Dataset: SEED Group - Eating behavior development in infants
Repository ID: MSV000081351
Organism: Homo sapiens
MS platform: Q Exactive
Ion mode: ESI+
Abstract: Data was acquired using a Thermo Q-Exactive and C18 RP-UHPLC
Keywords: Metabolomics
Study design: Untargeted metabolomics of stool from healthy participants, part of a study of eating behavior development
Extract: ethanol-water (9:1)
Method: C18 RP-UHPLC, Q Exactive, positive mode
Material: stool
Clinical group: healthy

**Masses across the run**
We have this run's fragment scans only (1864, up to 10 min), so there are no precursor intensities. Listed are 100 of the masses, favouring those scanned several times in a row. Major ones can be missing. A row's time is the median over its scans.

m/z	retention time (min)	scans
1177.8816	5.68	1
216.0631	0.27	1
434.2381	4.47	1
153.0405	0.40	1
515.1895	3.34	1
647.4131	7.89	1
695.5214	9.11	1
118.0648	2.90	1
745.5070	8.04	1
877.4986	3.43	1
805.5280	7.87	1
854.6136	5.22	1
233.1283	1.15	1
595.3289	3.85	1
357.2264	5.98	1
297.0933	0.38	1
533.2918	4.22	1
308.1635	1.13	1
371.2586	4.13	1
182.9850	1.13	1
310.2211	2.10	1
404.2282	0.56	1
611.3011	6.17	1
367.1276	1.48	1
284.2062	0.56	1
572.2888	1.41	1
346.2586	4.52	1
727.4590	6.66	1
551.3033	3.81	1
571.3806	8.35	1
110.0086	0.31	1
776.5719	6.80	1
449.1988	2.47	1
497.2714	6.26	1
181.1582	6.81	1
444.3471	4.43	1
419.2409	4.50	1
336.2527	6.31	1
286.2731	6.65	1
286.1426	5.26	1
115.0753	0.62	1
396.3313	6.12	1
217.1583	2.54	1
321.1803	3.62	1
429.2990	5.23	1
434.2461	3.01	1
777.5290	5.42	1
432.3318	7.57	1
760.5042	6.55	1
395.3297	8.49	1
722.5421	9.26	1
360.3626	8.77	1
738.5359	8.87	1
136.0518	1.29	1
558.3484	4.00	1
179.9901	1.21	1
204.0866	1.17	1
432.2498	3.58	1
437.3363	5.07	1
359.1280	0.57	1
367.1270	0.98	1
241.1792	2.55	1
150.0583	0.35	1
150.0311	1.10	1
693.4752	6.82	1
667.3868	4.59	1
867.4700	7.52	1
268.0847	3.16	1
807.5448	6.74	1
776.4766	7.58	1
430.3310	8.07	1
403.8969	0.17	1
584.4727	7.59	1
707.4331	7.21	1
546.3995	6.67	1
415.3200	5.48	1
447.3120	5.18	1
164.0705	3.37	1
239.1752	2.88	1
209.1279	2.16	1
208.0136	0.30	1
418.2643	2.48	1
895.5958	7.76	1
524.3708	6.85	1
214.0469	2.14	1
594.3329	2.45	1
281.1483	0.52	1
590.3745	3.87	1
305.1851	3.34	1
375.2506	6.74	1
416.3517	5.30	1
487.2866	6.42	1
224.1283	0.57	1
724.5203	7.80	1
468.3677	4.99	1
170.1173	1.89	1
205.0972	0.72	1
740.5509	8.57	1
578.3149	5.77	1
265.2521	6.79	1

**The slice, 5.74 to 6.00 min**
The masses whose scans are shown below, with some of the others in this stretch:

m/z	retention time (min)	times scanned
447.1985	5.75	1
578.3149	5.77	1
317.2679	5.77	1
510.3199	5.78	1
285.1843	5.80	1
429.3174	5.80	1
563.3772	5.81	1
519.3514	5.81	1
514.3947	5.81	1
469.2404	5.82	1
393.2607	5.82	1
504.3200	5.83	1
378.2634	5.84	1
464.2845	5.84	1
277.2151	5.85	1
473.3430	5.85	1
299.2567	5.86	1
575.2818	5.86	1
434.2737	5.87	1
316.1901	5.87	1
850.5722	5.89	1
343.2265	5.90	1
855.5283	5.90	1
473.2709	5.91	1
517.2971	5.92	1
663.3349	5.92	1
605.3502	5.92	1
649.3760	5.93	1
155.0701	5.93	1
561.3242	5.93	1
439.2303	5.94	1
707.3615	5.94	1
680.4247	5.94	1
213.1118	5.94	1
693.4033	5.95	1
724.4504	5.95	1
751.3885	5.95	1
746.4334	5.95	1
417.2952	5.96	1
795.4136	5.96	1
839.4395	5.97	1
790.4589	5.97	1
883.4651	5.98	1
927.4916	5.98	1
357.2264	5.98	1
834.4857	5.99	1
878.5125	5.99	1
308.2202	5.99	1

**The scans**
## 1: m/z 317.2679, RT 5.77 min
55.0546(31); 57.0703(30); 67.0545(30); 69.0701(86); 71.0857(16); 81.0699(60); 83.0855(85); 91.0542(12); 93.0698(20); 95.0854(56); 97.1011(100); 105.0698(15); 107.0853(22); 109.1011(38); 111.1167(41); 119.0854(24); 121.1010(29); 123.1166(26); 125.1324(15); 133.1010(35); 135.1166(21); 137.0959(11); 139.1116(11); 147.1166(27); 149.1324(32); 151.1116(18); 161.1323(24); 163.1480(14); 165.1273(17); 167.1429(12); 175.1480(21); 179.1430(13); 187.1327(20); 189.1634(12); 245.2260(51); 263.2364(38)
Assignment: [M+H]+ of C18H36O4; probably 9,10-Dihydroxystearic acid, CCCCCCCCC(O)C(O)CCCCCCCC(=O)O or a near isomer. Likely class: Fatty Acyls.
Annotated peaks: 263.2364: C18H31O+; 245.2260: C18H29+; 187.1327: C10H19O3+; 167.1429: C11H19O+; 165.1273: C11H17O+; 163.1480: C12H19+; 161.1323: C12H17+; 151.1116: C10H15O+; 149.1324: C11H17+; 147.1166: C11H15+; 139.1116: C9H15O+; 137.0959: C9H13O+; 135.1166: C10H15+; 133.1010: C10H13+; 125.1324: C9H17+; 123.1166: C9H15+; 121.1010: C9H13+; 119.0854: C9H11+; 111.1167: C8H15+; 109.1011: C8H13+; 107.0853: C8H11+; 105.0698: C8H9+; 97.1011: C7H13+; 95.0854: C7H11+; 93.0698: C7H9+; 91.0542: C7H7+; 83.0855: C6H11+; 81.0699: C6H9+; 71.0857: C5H11+; 69.0701: C5H9+; 67.0545: C5H7+; 57.0703: C4H9+; 55.0546: C4H7+

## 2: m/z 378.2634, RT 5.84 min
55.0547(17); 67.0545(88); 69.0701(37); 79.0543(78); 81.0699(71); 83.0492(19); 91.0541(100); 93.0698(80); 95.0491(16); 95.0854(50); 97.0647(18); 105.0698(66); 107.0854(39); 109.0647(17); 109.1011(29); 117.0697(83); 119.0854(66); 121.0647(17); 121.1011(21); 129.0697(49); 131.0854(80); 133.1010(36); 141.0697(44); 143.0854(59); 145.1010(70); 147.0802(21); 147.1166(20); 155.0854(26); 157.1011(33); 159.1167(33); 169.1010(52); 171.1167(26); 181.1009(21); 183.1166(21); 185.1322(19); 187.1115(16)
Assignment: Ion C22H36NO4+, likely [M+NH4]+ of C22H32O4; structure open.
Annotated peaks: 187.1115: C13H15O+; 185.1322: C14H17+; 183.1166: C14H15+; 181.1009: C14H13+; 171.1167: C13H15+; 169.1010: C13H13+; 159.1167: C12H15+; 157.1011: C12H13+; 155.0854: C12H11+; 147.1166: C11H15+; 147.0802: C10H11O+; 145.1010: C11H13+; 143.0854: C11H11+; 141.0697: C11H9+; 133.1010: C10H13+; 131.0854: C10H11+; 129.0697: C10H9+; 121.1011: C9H13+; 121.0647: C8H9O+; 119.0854: C9H11+; 117.0697: C9H9+; 109.1011: C8H13+; 109.0647: C7H9O+; 107.0854: C8H11+; 105.0698: C8H9+; 97.0647: C6H9O+; 95.0854: C7H11+; 95.0491: C6H7O+; 93.0698: C7H9+; 91.0541: C7H7+; 83.0492: C5H7O+; 81.0699: C6H9+; 79.0543: C6H7+; 69.0701: C5H9+; 67.0545: C5H7+; 55.0547: C4H7+
Chance of each structure for C22H32O4 [M+NH4]+: Iloprost, CC#CCC(C)C(O)C=CC1C(O)CC2CC(=CCCCC(=O)O)CC21: 41%; something else: 59%

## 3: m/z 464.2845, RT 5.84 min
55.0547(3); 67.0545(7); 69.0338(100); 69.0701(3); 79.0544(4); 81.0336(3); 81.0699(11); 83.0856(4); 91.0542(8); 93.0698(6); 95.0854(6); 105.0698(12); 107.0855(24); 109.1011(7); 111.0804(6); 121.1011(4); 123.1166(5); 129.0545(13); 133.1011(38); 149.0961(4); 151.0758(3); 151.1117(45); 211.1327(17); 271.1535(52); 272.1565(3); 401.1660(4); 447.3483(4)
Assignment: Ion C22H42NO9+, likely [M+NH4]+ of C22H38O9; structure open.
Annotated peaks: 271.1535: C14H23O5+; 211.1327: C12H19O3+; 151.1117: C10H15O+; 149.0961: C10H13O+; 133.1011: C10H13+; 129.0545: C6H9O3+; 123.1166: C9H15+; 111.0804: C7H11O+; 109.1011: C8H13+; 107.0855: C8H11+; 105.0698: C8H9+; 95.0854: C7H11+; 93.0698: C7H9+; 91.0542: C7H7+; 81.0699: C6H9+; 69.0338: C4H5O+; 67.0545: C5H7+

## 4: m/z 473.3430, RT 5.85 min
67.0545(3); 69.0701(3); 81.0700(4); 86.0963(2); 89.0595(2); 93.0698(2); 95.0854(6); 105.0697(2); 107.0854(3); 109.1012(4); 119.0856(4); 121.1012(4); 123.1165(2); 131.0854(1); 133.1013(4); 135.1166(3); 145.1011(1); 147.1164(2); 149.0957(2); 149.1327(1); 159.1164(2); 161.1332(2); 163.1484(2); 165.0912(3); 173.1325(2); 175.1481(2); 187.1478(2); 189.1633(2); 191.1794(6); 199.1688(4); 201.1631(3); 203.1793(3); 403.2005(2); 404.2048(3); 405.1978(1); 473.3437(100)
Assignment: Small ions: 173.1325 C13H17+, 163.1484 C12H19+, 161.1332 C12H17+, 159.1164 C12H15+, 149.1327 C11H17+, 147.1164 C11H15+, 145.1011 C11H13+, 135.1166 C10H15+, 133.1013 C10H13+, 131.0854 C10H11+, 123.1165 C9H15+, 121.1012 C9H13+, 119.0856 C9H11+, 109.1012 C8H13+, 107.0854 C8H11+, 105.0697 C8H9+, 95.0854 C7H11+, 93.0698 C7H9+, 89.0595 C4H9O2+, 86.0963 C5H12N+, 81.0700 C6H9+, 69.0701 C5H9+, 67.0545 C5H7+.

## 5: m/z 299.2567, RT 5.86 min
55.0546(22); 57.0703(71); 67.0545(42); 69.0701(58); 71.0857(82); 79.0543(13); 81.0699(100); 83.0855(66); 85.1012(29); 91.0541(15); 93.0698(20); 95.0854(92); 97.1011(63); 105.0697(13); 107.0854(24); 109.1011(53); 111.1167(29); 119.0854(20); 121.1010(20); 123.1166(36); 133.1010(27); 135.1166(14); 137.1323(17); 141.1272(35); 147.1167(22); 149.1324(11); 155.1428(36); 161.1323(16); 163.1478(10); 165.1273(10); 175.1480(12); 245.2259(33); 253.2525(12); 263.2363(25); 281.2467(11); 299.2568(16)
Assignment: Elutes with scan 1, and together they fit one molecule, C18H36O4, as [M+H]+ there and [M+H-H2O]+ here. So this ion is probably C18H35O3+.
Annotated peaks: 299.2568: C18H35O3+ (precursor); 281.2467: C18H33O2+; 263.2363: C18H31O+; 253.2525: C17H33O+; 245.2259: C18H29+; 163.1478: C12H19+; 161.1323: C12H17+; 155.1428: C10H19O+; 149.1324: C11H17+; 147.1167: C11H15+; 141.1272: C9H17O+; 137.1323: C10H17+; 135.1166: C10H15+; 133.1010: C10H13+; 123.1166: C9H15+; 121.1010: C9H13+; 119.0854: C9H11+; 111.1167: C8H15+; 109.1011: C8H13+; 107.0854: C8H11+; 105.0697: C8H9+; 97.1011: C7H13+; 95.0854: C7H11+; 93.0698: C7H9+; 91.0541: C7H7+; 85.1012: C6H13+; 83.0855: C6H11+; 81.0699: C6H9+; 79.0543: C6H7+; 71.0857: C5H11+; 69.0701: C5H9+; 67.0545: C5H7+; 57.0703: C4H9+; 55.0546: C4H7+

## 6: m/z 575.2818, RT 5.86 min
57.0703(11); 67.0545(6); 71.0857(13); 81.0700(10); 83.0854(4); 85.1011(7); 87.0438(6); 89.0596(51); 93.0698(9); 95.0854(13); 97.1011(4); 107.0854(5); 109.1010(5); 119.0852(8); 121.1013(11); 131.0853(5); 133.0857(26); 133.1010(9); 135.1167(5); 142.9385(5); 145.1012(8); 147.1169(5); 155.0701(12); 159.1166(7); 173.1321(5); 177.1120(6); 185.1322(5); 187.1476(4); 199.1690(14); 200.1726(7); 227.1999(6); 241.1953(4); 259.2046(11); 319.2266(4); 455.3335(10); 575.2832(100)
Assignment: Small ions: 173.1321 C13H17+, 159.1166 C12H15+, 147.1169 C11H15+, 145.1012 C11H13+, 135.1167 C10H15+, 133.1010 C10H13+, 131.0853 C10H11+, 121.1013 C9H13+, 119.0852 C9H11+, 109.1010 C8H13+, 107.0854 C8H11+, 97.1011 C7H13+, 95.0854 C7H11+, 93.0698 C7H9+, 89.0596 C4H9O2+, 87.0438 C4H7O2+, 85.1011 C6H13+, 83.0854 C6H11+, 81.0700 C6H9+, 71.0857 C5H11+, 67.0545 C5H7+, 57.0703 C4H9+. Ranked ion formulas (unconfirmed): C24H48O13P+, score 0.26; C31H43O10+, score 0.13; C26H43N2O12+, score 0.12.

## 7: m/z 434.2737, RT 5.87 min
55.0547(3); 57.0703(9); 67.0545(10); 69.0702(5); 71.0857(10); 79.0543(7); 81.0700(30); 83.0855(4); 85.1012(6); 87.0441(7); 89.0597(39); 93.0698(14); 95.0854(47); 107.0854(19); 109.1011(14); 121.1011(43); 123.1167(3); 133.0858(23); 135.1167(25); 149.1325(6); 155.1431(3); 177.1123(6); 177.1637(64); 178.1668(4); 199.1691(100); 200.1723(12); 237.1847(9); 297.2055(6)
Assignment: Ion C21H40NO8+, likely [M+NH4]+ of C21H36O8; structure open. Likely class: Carboxylic acids and derivatives.
Annotated peaks: 297.2055: C17H29O4+; 237.1847: C15H25O2+; 199.1691: C12H23O2+; 177.1637: C13H21+; 177.1123: C8H17O4+; 149.1325: C11H17+; 135.1167: C10H15+; 133.0858: C6H13O3+; 121.1011: C9H13+; 109.1011: C8H13+; 107.0854: C8H11+; 95.0854: C7H11+; 93.0698: C7H9+; 89.0597: C4H9O2+; 87.0441: C4H7O2+; 85.1012: C6H13+; 81.0700: C6H9+; 79.0543: C6H7+; 71.0857: C5H11+; 69.0702: C5H9+; 67.0545: C5H7+; 57.0703: C4H9+

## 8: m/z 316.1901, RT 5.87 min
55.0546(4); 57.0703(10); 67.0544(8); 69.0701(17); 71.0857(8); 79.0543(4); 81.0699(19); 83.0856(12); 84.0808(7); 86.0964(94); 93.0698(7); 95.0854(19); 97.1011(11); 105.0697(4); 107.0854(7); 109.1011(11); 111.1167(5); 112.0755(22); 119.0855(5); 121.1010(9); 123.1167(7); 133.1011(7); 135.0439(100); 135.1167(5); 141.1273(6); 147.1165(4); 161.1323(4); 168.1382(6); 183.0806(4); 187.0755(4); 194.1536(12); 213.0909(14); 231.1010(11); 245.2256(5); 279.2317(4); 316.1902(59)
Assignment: [M+H]+ of C19H25NO3, probably piperettine, O=C(CCCCC=Cc1ccc2c(c1)OCO2)N1CCCCC1. Likely class: Benzodioxoles.
Annotated peaks: 316.1902: C19H26NO3+ (precursor); 231.1010: C14H15O3+ (*C(=O)CCCCC=Cc1ccc2c(c1)OCO2); 213.0909: C14H13O2+; 194.1536: C12H20NO+ (*C=CCCCCC(=O)N1CCCCC1); 187.0755: C12H11O2+; 183.0806: C13H11O+; 168.1382: C10H18NO+ (*CCCCC(=O)N1CCCCC1); 161.1323: C12H17+; 147.1165: C11H15+; 141.1273: C9H17O+; 135.1167: C10H15+; 135.0439: C8H7O2+; 133.1011: C10H13+; 123.1167: C9H15+; 121.1010: C9H13+; 119.0855: C9H11+; 112.0755: C6H10NO+ (*C(=O)N1CCCCC1); 111.1167: C8H15+; 109.1011: C8H13+; 107.0854: C8H11+; 97.1011: C7H13+; 95.0854: C7H11+; 93.0698: C7H9+; 86.0964: C5H12N+ (*N1CCCCC1); 84.0808: C5H10N+ tetrahydropyridinium (piperidine type); 83.0856: C6H11+; 81.0699: C6H9+; 71.0857: C5H11+; 69.0701: C5H9+; 67.0544: C5H7+; 57.0703: C4H9+; 55.0546: C4H7+
Chance of each structure for C19H25NO3 [M+H]+: piperettine, O=C(CCCCC=Cc1ccc2c(c1)OCO2)N1CCCCC1: 76%; something else: 24%

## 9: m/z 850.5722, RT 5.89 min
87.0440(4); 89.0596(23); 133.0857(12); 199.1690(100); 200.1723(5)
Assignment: Tentatively CCCCCCCCCC(=O)OCCOCCOCCOCCOCCOCCOCCOCCOCCOCCOCCOCCOCCOCCOCCO (C40H80O17, [M+NH4]+). Likely class: Fatty Acyls.
Annotated peaks: 199.1690: C12H23O2+; 133.0857: C6H13O3+; 89.0596: C4H9O2+; 87.0440: C4H7O2+
Chance of each structure for C40H80O17 [M+NH4]+: CCCCCCCCCC(=O)OCCOCCOCCOCCOCCOCCOCCOCCOCCOCCOCCOCCOCCOCCOCCO: 68%; something else: 32%

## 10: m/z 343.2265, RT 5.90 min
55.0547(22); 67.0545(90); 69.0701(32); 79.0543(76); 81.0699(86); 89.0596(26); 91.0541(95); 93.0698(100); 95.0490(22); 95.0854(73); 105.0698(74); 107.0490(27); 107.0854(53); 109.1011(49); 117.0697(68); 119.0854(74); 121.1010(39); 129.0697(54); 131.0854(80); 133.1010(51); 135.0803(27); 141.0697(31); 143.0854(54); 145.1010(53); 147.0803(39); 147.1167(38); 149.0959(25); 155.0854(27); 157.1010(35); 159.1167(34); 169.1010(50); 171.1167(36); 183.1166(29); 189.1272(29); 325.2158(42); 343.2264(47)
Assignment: Appears at about the same time as scan 2, and together they fit one molecule, C22H32O4, as [M+NH4]+ there and [M+H-H2O]+ here. That would make the ion C22H31O3+.
Annotated peaks: 343.2264: C22H31O3+ (precursor); 325.2158: C22H29O2+; 189.1272: C13H17O+; 183.1166: C14H15+; 171.1167: C13H15+; 169.1010: C13H13+; 159.1167: C12H15+; 157.1010: C12H13+; 155.0854: C12H11+; 149.0959: C10H13O+; 147.1167: C11H15+; 147.0803: C10H11O+; 145.1010: C11H13+; 143.0854: C11H11+; 141.0697: C11H9+; 135.0803: C9H11O+; 133.1010: C10H13+; 131.0854: C10H11+; 129.0697: C10H9+; 121.1010: C9H13+; 119.0854: C9H11+; 117.0697: C9H9+; 109.1011: C8H13+; 107.0854: C8H11+; 107.0490: C7H7O+; 105.0698: C8H9+; 95.0854: C7H11+; 95.0490: C6H7O+; 93.0698: C7H9+; 91.0541: C7H7+; 81.0699: C6H9+; 79.0543: C6H7+; 69.0701: C5H9+; 67.0545: C5H7+; 55.0547: C4H7+

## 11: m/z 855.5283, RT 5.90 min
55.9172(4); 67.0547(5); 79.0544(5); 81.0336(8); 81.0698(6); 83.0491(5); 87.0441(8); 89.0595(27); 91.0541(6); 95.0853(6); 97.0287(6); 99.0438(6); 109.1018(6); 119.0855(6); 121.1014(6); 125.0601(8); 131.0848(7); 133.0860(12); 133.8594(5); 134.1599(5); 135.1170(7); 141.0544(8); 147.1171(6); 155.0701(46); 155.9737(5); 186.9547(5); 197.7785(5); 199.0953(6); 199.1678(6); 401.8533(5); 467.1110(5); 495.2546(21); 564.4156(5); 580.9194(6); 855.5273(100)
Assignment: Appears at about the same time as scan 9, and together they fit one molecule, C40H80O17, as [M+NH4]+ there and [M+Na]+ here. Tentatively CCCCCCCCCC(=O)OCCOCCOCCOCCOCCOCCOCCOCCOCCOCCOCCOCCOCCOCCOCCO (C40H80O17, [M+Na]+). Likely class: Fatty Acyls. Another ion of the same compound would help confirm this.
Annotated peaks: 855.5273: C40H80NaO17+ (precursor); 155.0701: C8H11O3+; 147.1171: C11H15+; 141.0544: C7H9O3+; 135.1170: C10H15+; 133.0860: C6H13O3+; 131.0848: C10H11+; 125.0601: C7H9O2+; 121.1014: C9H13+; 119.0855: C9H11+; 109.1018: C8H13+; 99.0438: C5H7O2+; 97.0287: C5H5O2+; 95.0853: C7H11+; 91.0541: C7H7+; 89.0595: C4H9O2+; 87.0441: C4H7O2+; 83.0491: C5H7O+; 81.0698: C6H9+; 81.0336: C5H5O+; 79.0544: C6H7+; 67.0547: C5H7+

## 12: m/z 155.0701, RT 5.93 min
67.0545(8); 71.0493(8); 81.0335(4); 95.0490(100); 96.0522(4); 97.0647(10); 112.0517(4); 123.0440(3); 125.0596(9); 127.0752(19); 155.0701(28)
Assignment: The ion is C8H11O3+.
Annotated peaks: 155.0701: C8H11O3+ (precursor); 127.0752: C7H11O2+; 125.0596: C7H9O2+; 97.0647: C6H9O+; 95.0490: C6H7O+; 81.0335: C5H5O+; 71.0493: C4H7O+; 67.0545: C5H7+

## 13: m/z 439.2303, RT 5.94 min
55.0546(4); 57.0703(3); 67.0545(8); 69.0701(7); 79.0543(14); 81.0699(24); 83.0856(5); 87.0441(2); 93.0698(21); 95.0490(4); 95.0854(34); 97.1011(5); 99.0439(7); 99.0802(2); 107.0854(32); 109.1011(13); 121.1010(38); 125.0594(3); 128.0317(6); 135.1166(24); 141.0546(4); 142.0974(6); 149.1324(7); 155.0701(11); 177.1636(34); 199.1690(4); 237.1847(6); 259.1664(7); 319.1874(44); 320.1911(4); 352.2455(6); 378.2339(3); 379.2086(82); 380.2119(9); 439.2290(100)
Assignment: Elutes with scan 7, and together they fit one molecule, C21H36O8, as [M+NH4]+ there and [M+Na]+ here. The ion is then C21H36NaO8+.
Annotated peaks: 439.2290: C21H36NaO8+ (precursor); 379.2086: C19H32NaO6+; 319.1874: C17H28NaO4+; 259.1664: C15H24NaO2+; 237.1847: C15H25O2+; 199.1690: C12H23O2+; 177.1636: C13H21+; 155.0701: C8H11O3+; 149.1324: C11H17+; 141.0546: C7H9O3+; 135.1166: C10H15+; 121.1010: C9H13+; 109.1011: C8H13+; 107.0854: C8H11+; 99.0439: C5H7O2+; 97.1011: C7H13+; 95.0854: C7H11+; 95.0490: C6H7O+; 93.0698: C7H9+; 83.0856: C6H11+; 81.0699: C6H9+; 79.0543: C6H7+; 69.0701: C5H9+; 67.0545: C5H7+; 55.0546: C4H7+

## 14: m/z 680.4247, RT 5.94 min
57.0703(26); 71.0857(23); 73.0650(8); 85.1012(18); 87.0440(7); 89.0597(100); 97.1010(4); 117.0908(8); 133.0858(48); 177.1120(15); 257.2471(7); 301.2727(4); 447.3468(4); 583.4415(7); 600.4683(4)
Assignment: [M+NH4]+ of C30H62O13S; a weak lead is CCCCCCCCCCCCOCCOCCOCCOCCOCCOCCOCCOCCOCCOS(=O)(=O)O or something close to it. Likely class: Organic sulfuric acids and derivatives.
Annotated peaks: 583.4415: C30H63O10+; 257.2471: C16H33O2+; 177.1120: C8H17O4+; 133.0858: C6H13O3+; 117.0908: C6H13O2+; 97.1010: C7H13+; 89.0597: C4H9O2+; 87.0440: C4H7O2+; 85.1012: C6H13+; 73.0650: C4H9O+; 71.0857: C5H11+; 57.0703: C4H9+

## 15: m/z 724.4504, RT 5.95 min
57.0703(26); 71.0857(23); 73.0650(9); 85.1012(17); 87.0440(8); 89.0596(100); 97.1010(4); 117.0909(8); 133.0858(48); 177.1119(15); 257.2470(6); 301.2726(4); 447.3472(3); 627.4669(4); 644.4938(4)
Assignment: [M+NH4]+ of C32H66O14S; a weak lead is CCCCCCCCCCCCOCCOCCOCCOCCOCCOCCOCCOCCOCCOCCOS(=O)(=O)O or something close to it. Likely class: Organic sulfuric acids and derivatives.
Annotated peaks: 627.4669: C32H67O11+; 257.2470: C16H33O2+; 177.1119: C8H17O4+; 133.0858: C6H13O3+; 117.0909: C6H13O2+; 97.1010: C7H13+; 89.0596: C4H9O2+; 87.0440: C4H7O2+; 85.1012: C6H13+; 73.0650: C4H9O+; 71.0857: C5H11+; 57.0703: C4H9+

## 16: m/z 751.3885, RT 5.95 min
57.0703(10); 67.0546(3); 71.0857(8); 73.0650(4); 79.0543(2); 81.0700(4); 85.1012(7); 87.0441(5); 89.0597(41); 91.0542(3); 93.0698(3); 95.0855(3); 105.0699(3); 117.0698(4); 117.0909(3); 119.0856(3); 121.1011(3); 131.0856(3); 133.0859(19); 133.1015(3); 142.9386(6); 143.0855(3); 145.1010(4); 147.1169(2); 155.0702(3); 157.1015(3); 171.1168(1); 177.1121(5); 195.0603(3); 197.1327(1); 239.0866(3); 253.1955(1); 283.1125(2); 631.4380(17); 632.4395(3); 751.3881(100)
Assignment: Elutes with scan 15, and together they fit one molecule, C32H66O14S, as [M+NH4]+ there and [M+2Na-H]+ here. Without that clue: Small ions: 157.1015 C12H13+, 155.0702 C8H11O3+, 147.1169 C11H15+, 145.1010 C11H13+, 143.0855 C11H11+, 133.1015 C10H13+, 133.0859 C6H13O3+, 131.0856 C10H11+, 121.1011 C9H13+, 119.0856 C9H11+, 117.0909 C6H13O2+, 117.0698 C9H9+, 105.0699 C8H9+, 95.0855 C7H11+, 93.0698 C7H9+, 91.0542 C7H7+, 89.0597 C4H9O2+, 87.0441 C4H7O2+, 85.1012 C6H13+, 81.0700 C6H9+, 79.0543 C6H7+, 73.0650 C4H9O+, 71.0857 C5H11+, 67.0546 C5H7+, 57.0703 C4H9+.

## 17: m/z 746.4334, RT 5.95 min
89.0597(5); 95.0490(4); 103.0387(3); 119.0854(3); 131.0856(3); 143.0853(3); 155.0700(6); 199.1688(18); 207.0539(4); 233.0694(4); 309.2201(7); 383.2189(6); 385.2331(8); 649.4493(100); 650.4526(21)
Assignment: Best ion formula, uncertain: C32H69NNaO14S+. Another ion of the same compound would help confirm this.
Annotated peaks: 649.4493: C32H66NaO11+; 199.1688: C12H23O2+; 155.0700: C8H11O3+; 89.0597: C4H9O2+

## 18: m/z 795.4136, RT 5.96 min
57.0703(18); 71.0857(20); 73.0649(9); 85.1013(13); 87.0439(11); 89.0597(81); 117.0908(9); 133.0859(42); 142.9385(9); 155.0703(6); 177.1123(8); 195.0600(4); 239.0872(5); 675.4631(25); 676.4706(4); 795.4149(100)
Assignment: Small ions: 155.0703 C8H11O3+, 133.0859 C6H13O3+, 89.0597 C4H9O2+, 87.0439 C4H7O2+, 85.1013 C6H13+, 73.0649 C4H9O+, 71.0857 C5H11+, 57.0703 C4H9+.

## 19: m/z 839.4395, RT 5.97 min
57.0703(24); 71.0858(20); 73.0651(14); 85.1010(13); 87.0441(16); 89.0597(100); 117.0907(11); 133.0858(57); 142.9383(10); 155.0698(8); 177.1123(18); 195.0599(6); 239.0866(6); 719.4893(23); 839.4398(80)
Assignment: Small ions: 133.0858 C6H13O3+, 89.0597 C4H9O2+, 87.0441 C4H7O2+, 85.1010 C6H13+, 73.0651 C4H9O+, 71.0858 C5H11+, 57.0703 C4H9+.

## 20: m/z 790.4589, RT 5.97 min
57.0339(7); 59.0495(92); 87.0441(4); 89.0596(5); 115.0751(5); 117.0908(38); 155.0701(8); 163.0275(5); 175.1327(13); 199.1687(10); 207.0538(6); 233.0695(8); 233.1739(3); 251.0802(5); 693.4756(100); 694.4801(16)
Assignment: Small ions: 89.0596 C4H9O2+, 59.0495 C3H7O+, 57.0339 C3H5O+.

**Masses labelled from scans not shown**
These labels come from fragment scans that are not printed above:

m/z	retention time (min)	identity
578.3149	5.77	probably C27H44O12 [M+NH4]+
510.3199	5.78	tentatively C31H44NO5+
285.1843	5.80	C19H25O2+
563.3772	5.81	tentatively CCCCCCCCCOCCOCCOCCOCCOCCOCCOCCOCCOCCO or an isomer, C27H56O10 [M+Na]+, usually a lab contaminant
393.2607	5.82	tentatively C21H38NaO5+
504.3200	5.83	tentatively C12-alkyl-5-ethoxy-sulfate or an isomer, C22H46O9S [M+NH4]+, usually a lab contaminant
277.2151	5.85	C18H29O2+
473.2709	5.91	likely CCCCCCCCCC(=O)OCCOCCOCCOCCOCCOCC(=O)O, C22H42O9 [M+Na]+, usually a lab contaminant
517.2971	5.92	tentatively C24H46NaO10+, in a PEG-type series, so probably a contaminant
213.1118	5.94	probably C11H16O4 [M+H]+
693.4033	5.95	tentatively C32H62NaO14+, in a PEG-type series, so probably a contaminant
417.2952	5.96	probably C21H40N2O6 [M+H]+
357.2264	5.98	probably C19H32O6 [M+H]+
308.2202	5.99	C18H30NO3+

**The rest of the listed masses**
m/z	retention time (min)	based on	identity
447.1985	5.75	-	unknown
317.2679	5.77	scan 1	likely 9,10-Dihydroxystearic acid or an isomer, C18H36O4 [M+H]+
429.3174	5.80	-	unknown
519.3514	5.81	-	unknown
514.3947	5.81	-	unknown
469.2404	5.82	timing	probably [M+Na]+ of the molecule that gives 464.2845 (C22H38O9)
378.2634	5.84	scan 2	probably C22H32O4 [M+NH4]+
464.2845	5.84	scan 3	probably C22H38O9 [M+NH4]+
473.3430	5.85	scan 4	unknown
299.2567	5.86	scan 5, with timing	probably [M+H-H2O]+ of the molecule that gives 317.2679 (likely 9,10-Dihydroxystearic acid or an isomer)
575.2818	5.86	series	likely an ethoxylated polymer, in a series 44.026 Da apart in neutral mass
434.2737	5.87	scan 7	probably C21H36O8 [M+NH4]+
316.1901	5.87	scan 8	likely piperettine, C19H25NO3 [M+H]+
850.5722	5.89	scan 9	tentatively CCCCCCCCCC(=O)OCCOCCOCCOCCOCCOCCOCCOCCOCCOCCOCCOCCOCCOCCOCCO, C40H80O17 [M+NH4]+, usually a lab contaminant
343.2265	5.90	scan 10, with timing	probably [M+H-H2O]+ of the molecule that gives 378.2634 (C22H32O4)
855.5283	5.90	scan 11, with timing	probably [M+Na]+ of the molecule that gives 850.5722 (C40H80O17), usually a lab contaminant
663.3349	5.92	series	likely an ethoxylated polymer, in a series 44.026 Da apart in neutral mass
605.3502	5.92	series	likely an ethoxylated polymer, in a series 44.026 Da apart in neutral mass
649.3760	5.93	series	likely an ethoxylated polymer, in a series 44.026 Da apart in neutral mass
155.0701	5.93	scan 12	C8H11O3+
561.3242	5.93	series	likely an ethoxylated polymer, in a series 44.026 Da apart in neutral mass
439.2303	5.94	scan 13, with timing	probably [M+Na]+ of the molecule that gives 434.2737 (C21H36O8)
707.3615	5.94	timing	probably [M+2Na-H]+ of the molecule that gives 680.4247 (C30H62O13S), usually a lab contaminant
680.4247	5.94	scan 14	tentatively CCCCCCCCCCCCOCCOCCOCCOCCOCCOCCOCCOCCOCCOS(=O)(=O)O or an isomer, C30H62O13S [M+NH4]+, usually a lab contaminant
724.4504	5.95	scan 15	tentatively CCCCCCCCCCCCOCCOCCOCCOCCOCCOCCOCCOCCOCCOCCOS(=O)(=O)O or an isomer, C32H66O14S [M+NH4]+, usually a lab contaminant
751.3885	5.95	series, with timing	probably [M+2Na-H]+ of the molecule that gives 724.4504 (C32H66O14S), usually a lab contaminant
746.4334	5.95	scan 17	tentatively C32H69NNaO14S+
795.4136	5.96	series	likely an ethoxylated polymer, in a series 44.026 Da apart in neutral mass
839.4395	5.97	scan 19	unknown
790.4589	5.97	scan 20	unknown
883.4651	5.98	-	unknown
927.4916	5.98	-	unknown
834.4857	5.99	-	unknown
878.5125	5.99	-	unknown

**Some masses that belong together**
- At 5.77 min, 2 masses probably come from one molecule, likely 9,10-Dihydroxystearic acid or an isomer (C18H36O4): 317.2679 [M+H]+ and 299.2567 [M+H-H2O]+.
- At 5.84 min, 2 masses probably come from one molecule, C22H32O4: 378.2634 [M+NH4]+ and 343.2265 [M+H-H2O]+.
- At 5.84 min, 2 masses probably come from one molecule, C22H38O9: 464.2845 [M+NH4]+ and 469.2404 [M+Na]+.
- At 5.87 min, 2 masses probably come from one molecule, C21H36O8: 434.2737 [M+NH4]+ and 439.2303 [M+Na]+.
- At 5.89 min, 2 masses probably come from one molecule, tentatively CCCCCCCCCC(=O)OCCOCCOCCOCCOCCOCCOCCOCCOCCOCCOCCOCCOCCOCCOCCO (C40H80O17), usually a lab contaminant: 850.5722 [M+NH4]+ and 855.5283 [M+Na]+.
- At 5.94 min, 2 masses probably come from one molecule, tentatively CCCCCCCCCCCCOCCOCCOCCOCCOCCOCCOCCOCCOCCOS(=O)(=O)O or an isomer (C30H62O13S), usually a lab contaminant: 680.4247 [M+NH4]+ and 707.3615 [M+2Na-H]+.
- At 5.95 min, 2 masses probably come from one molecule, tentatively CCCCCCCCCCCCOCCOCCOCCOCCOCCOCCOCCOCCOCCOCCOS(=O)(=O)O or an isomer (C32H66O14S), usually a lab contaminant: 724.4504 [M+NH4]+ and 751.3885 [M+2Na-H]+.